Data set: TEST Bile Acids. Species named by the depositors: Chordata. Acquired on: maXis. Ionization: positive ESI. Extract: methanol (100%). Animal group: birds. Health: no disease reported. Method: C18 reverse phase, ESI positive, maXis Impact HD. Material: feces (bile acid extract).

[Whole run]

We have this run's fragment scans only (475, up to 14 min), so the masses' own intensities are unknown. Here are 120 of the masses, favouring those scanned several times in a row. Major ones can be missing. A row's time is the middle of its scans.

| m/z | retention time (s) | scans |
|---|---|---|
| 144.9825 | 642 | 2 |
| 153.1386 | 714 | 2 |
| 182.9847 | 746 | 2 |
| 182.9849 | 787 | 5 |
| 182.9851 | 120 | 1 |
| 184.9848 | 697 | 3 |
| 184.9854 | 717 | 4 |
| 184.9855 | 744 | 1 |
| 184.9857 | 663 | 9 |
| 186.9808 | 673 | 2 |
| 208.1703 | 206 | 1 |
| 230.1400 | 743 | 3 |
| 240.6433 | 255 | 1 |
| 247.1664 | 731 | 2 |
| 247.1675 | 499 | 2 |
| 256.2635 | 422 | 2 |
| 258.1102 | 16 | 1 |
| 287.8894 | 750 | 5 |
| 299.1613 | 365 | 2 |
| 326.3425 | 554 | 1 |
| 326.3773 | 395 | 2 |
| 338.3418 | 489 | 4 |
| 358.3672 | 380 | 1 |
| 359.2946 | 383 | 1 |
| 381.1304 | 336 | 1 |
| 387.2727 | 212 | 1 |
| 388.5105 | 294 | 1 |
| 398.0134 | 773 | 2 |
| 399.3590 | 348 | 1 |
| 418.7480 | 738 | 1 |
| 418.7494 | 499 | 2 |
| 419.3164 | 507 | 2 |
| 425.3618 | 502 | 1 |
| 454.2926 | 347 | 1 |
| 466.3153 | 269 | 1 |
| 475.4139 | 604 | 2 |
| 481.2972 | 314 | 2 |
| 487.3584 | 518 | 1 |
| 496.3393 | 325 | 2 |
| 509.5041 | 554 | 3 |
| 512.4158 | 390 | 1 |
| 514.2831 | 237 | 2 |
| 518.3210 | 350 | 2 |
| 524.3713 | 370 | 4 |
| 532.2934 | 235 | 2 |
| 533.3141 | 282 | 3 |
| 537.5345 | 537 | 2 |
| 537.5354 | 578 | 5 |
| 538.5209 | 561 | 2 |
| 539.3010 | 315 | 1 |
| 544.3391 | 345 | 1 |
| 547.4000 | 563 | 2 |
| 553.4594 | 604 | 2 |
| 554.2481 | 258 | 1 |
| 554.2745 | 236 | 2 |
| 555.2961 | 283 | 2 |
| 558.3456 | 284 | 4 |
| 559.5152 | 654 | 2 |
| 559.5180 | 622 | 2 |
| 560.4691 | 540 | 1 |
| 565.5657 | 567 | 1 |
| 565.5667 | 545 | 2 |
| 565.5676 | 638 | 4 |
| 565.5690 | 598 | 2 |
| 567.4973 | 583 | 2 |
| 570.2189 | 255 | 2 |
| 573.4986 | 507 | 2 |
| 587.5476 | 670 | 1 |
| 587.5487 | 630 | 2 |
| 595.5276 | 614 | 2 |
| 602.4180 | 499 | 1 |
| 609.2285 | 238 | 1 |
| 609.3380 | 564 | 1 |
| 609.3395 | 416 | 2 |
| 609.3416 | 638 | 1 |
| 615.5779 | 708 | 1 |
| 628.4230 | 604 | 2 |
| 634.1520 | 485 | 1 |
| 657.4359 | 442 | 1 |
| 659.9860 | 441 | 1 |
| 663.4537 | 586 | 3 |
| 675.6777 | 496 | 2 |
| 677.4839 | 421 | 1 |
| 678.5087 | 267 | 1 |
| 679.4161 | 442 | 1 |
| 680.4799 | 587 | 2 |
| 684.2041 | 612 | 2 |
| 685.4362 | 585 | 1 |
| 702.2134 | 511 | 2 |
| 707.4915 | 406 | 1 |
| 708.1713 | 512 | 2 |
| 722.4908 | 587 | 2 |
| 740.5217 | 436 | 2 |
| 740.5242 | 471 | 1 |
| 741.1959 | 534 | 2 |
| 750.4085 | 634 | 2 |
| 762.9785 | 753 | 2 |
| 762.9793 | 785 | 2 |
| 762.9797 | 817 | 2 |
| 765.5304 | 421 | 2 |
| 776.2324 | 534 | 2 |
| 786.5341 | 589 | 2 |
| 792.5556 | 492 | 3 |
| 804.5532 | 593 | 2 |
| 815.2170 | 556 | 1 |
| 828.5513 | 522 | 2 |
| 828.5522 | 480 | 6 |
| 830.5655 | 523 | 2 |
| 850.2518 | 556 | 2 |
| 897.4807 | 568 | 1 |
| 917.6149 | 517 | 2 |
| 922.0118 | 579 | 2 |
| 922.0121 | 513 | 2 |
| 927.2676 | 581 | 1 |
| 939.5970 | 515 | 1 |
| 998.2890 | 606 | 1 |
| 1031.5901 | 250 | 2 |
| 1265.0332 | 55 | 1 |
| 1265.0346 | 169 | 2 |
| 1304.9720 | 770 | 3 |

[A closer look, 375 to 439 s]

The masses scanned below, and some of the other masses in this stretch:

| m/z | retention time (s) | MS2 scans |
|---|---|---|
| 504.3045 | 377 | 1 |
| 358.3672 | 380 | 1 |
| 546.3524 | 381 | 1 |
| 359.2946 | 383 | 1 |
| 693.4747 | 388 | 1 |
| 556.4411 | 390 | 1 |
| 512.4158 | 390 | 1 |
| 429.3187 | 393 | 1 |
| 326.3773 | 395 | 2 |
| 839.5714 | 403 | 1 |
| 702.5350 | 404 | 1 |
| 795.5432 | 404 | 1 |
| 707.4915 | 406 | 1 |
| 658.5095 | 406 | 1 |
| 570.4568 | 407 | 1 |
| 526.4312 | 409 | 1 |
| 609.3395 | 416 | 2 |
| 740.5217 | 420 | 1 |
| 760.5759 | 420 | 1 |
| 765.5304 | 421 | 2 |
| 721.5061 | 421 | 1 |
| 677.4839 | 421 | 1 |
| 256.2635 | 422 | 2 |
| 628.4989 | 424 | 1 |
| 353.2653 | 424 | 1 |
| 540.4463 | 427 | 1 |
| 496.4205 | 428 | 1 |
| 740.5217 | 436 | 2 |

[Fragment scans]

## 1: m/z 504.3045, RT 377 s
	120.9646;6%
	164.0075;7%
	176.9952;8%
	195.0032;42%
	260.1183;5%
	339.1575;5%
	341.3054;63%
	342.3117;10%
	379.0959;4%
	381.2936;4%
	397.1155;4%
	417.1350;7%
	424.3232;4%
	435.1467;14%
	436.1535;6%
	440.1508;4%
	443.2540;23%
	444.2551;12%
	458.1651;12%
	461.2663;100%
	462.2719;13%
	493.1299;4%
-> Best ion formula, uncertain: C23H48NNaO7P+. A better scan would help confirm this.

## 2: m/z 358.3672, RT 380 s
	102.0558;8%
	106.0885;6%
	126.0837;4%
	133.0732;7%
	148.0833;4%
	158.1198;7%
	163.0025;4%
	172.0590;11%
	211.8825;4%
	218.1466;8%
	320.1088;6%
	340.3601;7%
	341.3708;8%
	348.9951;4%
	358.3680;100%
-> Best ion formula, uncertain: C22H48NO2+. A better scan would help confirm this.

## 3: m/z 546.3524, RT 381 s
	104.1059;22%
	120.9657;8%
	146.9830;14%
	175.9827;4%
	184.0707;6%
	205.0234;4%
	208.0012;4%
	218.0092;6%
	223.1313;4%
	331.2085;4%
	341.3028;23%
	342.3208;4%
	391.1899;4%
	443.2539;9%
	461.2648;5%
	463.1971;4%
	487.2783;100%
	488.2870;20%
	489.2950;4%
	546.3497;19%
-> Tentatively the lipid LPC 18:0 (C26H54NO7P, [M+Na]+).
Annotated peaks: m/z 443.2539 C21H41NaO6P+; m/z 461.2648 C21H43NaO7P+ (C5H11N lost); m/z 487.2783 C23H45NaO7P+ (C3H9N lost); m/z 546.3497 C26H54NNaO7P+ precursor

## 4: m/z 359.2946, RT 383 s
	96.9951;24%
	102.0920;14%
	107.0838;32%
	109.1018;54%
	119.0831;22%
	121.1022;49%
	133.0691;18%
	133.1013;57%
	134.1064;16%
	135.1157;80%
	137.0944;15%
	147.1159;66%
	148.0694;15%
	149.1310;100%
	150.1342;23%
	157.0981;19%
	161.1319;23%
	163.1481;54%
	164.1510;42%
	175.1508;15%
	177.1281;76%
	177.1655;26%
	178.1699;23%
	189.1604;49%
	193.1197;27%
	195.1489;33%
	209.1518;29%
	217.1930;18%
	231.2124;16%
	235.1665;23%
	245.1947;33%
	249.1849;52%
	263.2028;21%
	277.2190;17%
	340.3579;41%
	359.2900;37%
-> Composition C24H39O2+; not identified further.

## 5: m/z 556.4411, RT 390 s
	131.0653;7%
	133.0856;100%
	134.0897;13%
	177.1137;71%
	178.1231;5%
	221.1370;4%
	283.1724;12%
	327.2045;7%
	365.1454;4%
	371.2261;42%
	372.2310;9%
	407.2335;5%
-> Best ion formula, uncertain: C28H62NO9+. The call may need more than this one scan.

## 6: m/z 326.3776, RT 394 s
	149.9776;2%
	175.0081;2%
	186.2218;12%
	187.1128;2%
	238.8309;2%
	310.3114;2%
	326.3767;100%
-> Tentatively Didecyl-dimethylammonium, CCCCCCCCCC[N+](C)(C)CCCCCCCCCC or a related isomer (C22H48N, [M]+).
Annotated peaks: m/z 186.2218 C12H28N+; m/z 326.3767 C22H48N+ precursor

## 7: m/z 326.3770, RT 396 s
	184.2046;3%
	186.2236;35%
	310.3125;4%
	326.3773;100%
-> Composition C22H48N+; not identified further. A better scan would help confirm this.

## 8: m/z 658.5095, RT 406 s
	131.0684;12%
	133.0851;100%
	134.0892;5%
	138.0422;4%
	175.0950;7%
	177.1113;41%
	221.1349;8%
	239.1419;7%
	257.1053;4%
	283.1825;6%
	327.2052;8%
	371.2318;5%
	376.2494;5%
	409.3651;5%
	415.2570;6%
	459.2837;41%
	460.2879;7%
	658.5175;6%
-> C33H72NO11+; most likely C33H68O11 as [M+NH4]+. No structure assigned. A better scan would help confirm this.
Possible structures for C33H68O11 [M+NH4]+ (probability): C13-Alcohol-10-ethoxylate, CCCCCCCCCCCCCOCCOCCOCCOCCOCCOCCOCCOCCOCCOCCO 0.15; not listed 0.85
Annotated peaks: m/z 133.0851 C6H13O3+; m/z 177.1113 C8H17O4+; m/z 658.5175 C33H72NO11+ precursor

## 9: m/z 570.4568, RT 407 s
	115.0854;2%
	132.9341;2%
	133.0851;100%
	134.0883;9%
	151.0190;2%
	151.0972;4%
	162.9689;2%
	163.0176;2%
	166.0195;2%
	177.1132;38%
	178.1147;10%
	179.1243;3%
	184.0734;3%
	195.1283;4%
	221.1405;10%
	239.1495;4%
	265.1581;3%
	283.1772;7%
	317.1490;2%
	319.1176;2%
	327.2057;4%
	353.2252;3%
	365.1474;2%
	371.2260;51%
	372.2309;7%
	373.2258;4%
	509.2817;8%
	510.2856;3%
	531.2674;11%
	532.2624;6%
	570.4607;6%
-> C29H64NO9+; most likely C29H60O9 as [M+NH4]+. No structure assigned. A better scan would help confirm this.
Possible structures for C29H60O9 [M+NH4]+ (probability): CCCCCCCCCCCC(C)OCCOCCOCCOCCOCCOCCOCCOCCO 0.14; CCCCCCCCCCCCCOCCOCCOCCOCCOCCOCCOCCOCCO 0.04; not listed 0.82
Annotated peaks: m/z 133.0851 C6H13O3+; m/z 221.1405 C13H19NO2+•; m/z 239.1495 C10H23O6+; m/z 570.4607 C29H64NO9+ precursor

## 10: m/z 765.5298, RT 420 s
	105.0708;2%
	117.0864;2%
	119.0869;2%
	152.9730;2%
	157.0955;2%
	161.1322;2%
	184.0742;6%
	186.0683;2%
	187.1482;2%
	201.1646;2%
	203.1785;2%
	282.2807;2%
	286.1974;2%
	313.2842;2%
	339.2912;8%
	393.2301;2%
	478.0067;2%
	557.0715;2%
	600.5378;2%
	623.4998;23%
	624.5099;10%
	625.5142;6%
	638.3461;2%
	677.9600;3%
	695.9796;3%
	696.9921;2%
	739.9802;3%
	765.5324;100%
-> Mass differences fit C2H8NO4P to 624.5099. Low-mass fragments fit 161.1322 C12H17+. No confident formula. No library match.

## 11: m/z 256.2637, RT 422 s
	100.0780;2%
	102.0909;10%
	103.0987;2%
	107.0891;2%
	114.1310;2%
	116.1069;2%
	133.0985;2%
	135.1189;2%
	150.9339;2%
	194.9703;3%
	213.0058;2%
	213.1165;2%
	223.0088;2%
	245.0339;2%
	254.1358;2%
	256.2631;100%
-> Best ion formula, uncertain: C16H34NO+.

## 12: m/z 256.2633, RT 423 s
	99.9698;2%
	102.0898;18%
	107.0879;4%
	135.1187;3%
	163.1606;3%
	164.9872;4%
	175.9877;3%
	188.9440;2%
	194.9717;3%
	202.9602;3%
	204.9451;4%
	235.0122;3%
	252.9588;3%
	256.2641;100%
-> Best ion formula, uncertain: C16H34NO+. A better scan would help confirm this.

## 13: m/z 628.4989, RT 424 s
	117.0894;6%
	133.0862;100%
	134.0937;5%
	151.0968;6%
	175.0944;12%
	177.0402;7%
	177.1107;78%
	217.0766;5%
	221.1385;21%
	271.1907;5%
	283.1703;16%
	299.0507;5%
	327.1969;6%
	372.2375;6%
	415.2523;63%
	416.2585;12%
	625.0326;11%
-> C32H70NO10+; most likely C32H66O10 as [M+NH4]+. No structure assigned. Likely class: Organooxygen compounds.
Possible structures for C32H66O10 [M+NH4]+ (probability): CCCCCCCCCCCCCCOCCOCCOCCOCCOCCOCCOCCOCCOCCO 0.51; not listed 0.49
Annotated peaks: m/z 133.0862 C6H13O3+; m/z 151.0968 C6H15O4+; m/z 177.0402 C6H9O6+; m/z 221.1385 C10H21O5+; m/z 271.1907 C15H27O4+; m/z 415.2523 C18H39O10+

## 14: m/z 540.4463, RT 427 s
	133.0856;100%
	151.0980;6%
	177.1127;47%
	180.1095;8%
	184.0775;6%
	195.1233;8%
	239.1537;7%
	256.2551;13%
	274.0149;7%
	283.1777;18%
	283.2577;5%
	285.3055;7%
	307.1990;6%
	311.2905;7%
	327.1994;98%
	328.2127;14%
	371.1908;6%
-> Low-mass fragments fit 151.0980 C7H11N4+, 133.0856 C6H13O3+. Often a marker: 133.0856 (polyethylene glycol unit); isomers are possible. No confident formula. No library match.

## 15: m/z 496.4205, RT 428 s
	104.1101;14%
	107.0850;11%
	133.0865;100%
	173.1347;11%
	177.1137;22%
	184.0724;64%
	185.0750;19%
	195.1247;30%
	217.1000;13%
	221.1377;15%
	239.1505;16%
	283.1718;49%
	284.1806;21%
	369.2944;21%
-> Low-mass fragments fit 133.0865 C6H13O3+, 107.0850 C8H11+. Often a marker: 133.0865 (polyethylene glycol unit); isomers are possible. No confident formula. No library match.

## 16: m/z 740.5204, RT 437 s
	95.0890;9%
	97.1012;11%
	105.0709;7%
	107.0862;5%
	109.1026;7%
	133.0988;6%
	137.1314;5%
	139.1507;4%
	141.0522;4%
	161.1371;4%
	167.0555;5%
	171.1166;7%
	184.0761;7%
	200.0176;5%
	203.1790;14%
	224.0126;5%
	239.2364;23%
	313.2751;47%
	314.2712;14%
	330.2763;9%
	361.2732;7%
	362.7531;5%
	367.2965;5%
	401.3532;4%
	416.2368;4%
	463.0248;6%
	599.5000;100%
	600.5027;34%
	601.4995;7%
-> Composition C41H75NO8P+; not identified further.

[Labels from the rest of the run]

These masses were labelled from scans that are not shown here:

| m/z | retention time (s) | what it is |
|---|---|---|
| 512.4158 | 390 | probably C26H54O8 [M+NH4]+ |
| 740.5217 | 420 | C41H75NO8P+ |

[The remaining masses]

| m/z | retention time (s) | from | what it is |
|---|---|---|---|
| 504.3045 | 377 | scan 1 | tentatively C23H48NNaO7P+ |
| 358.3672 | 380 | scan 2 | tentatively C22H48NO2+ |
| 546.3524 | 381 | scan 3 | tentatively LPC 18:0, C26H54NO7P [M+Na]+ |
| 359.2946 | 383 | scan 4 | probably C24H39O2+ |
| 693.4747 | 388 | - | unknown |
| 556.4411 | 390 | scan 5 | tentatively C28H62NO9+ |
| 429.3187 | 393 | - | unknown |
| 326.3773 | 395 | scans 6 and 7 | tentatively Didecyl-dimethylammonium or an isomer, C22H48N [M]+, usually a lab contaminant |
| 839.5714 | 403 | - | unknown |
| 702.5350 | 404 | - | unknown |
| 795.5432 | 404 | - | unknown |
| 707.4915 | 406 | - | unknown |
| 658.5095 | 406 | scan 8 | probably C33H68O11 [M+NH4]+ |
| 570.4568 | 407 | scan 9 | probably C29H60O9 [M+NH4]+ |
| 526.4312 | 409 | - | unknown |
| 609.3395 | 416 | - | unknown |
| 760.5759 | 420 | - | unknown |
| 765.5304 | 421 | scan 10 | unknown |
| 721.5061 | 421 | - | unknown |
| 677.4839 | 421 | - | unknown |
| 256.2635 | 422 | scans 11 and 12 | tentatively C16H34NO+ |
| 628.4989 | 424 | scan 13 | probably C32H66O10 [M+NH4]+ |
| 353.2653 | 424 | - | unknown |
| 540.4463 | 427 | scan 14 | unknown |
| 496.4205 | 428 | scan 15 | unknown |
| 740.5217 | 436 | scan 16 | probably C41H75NO8P+ |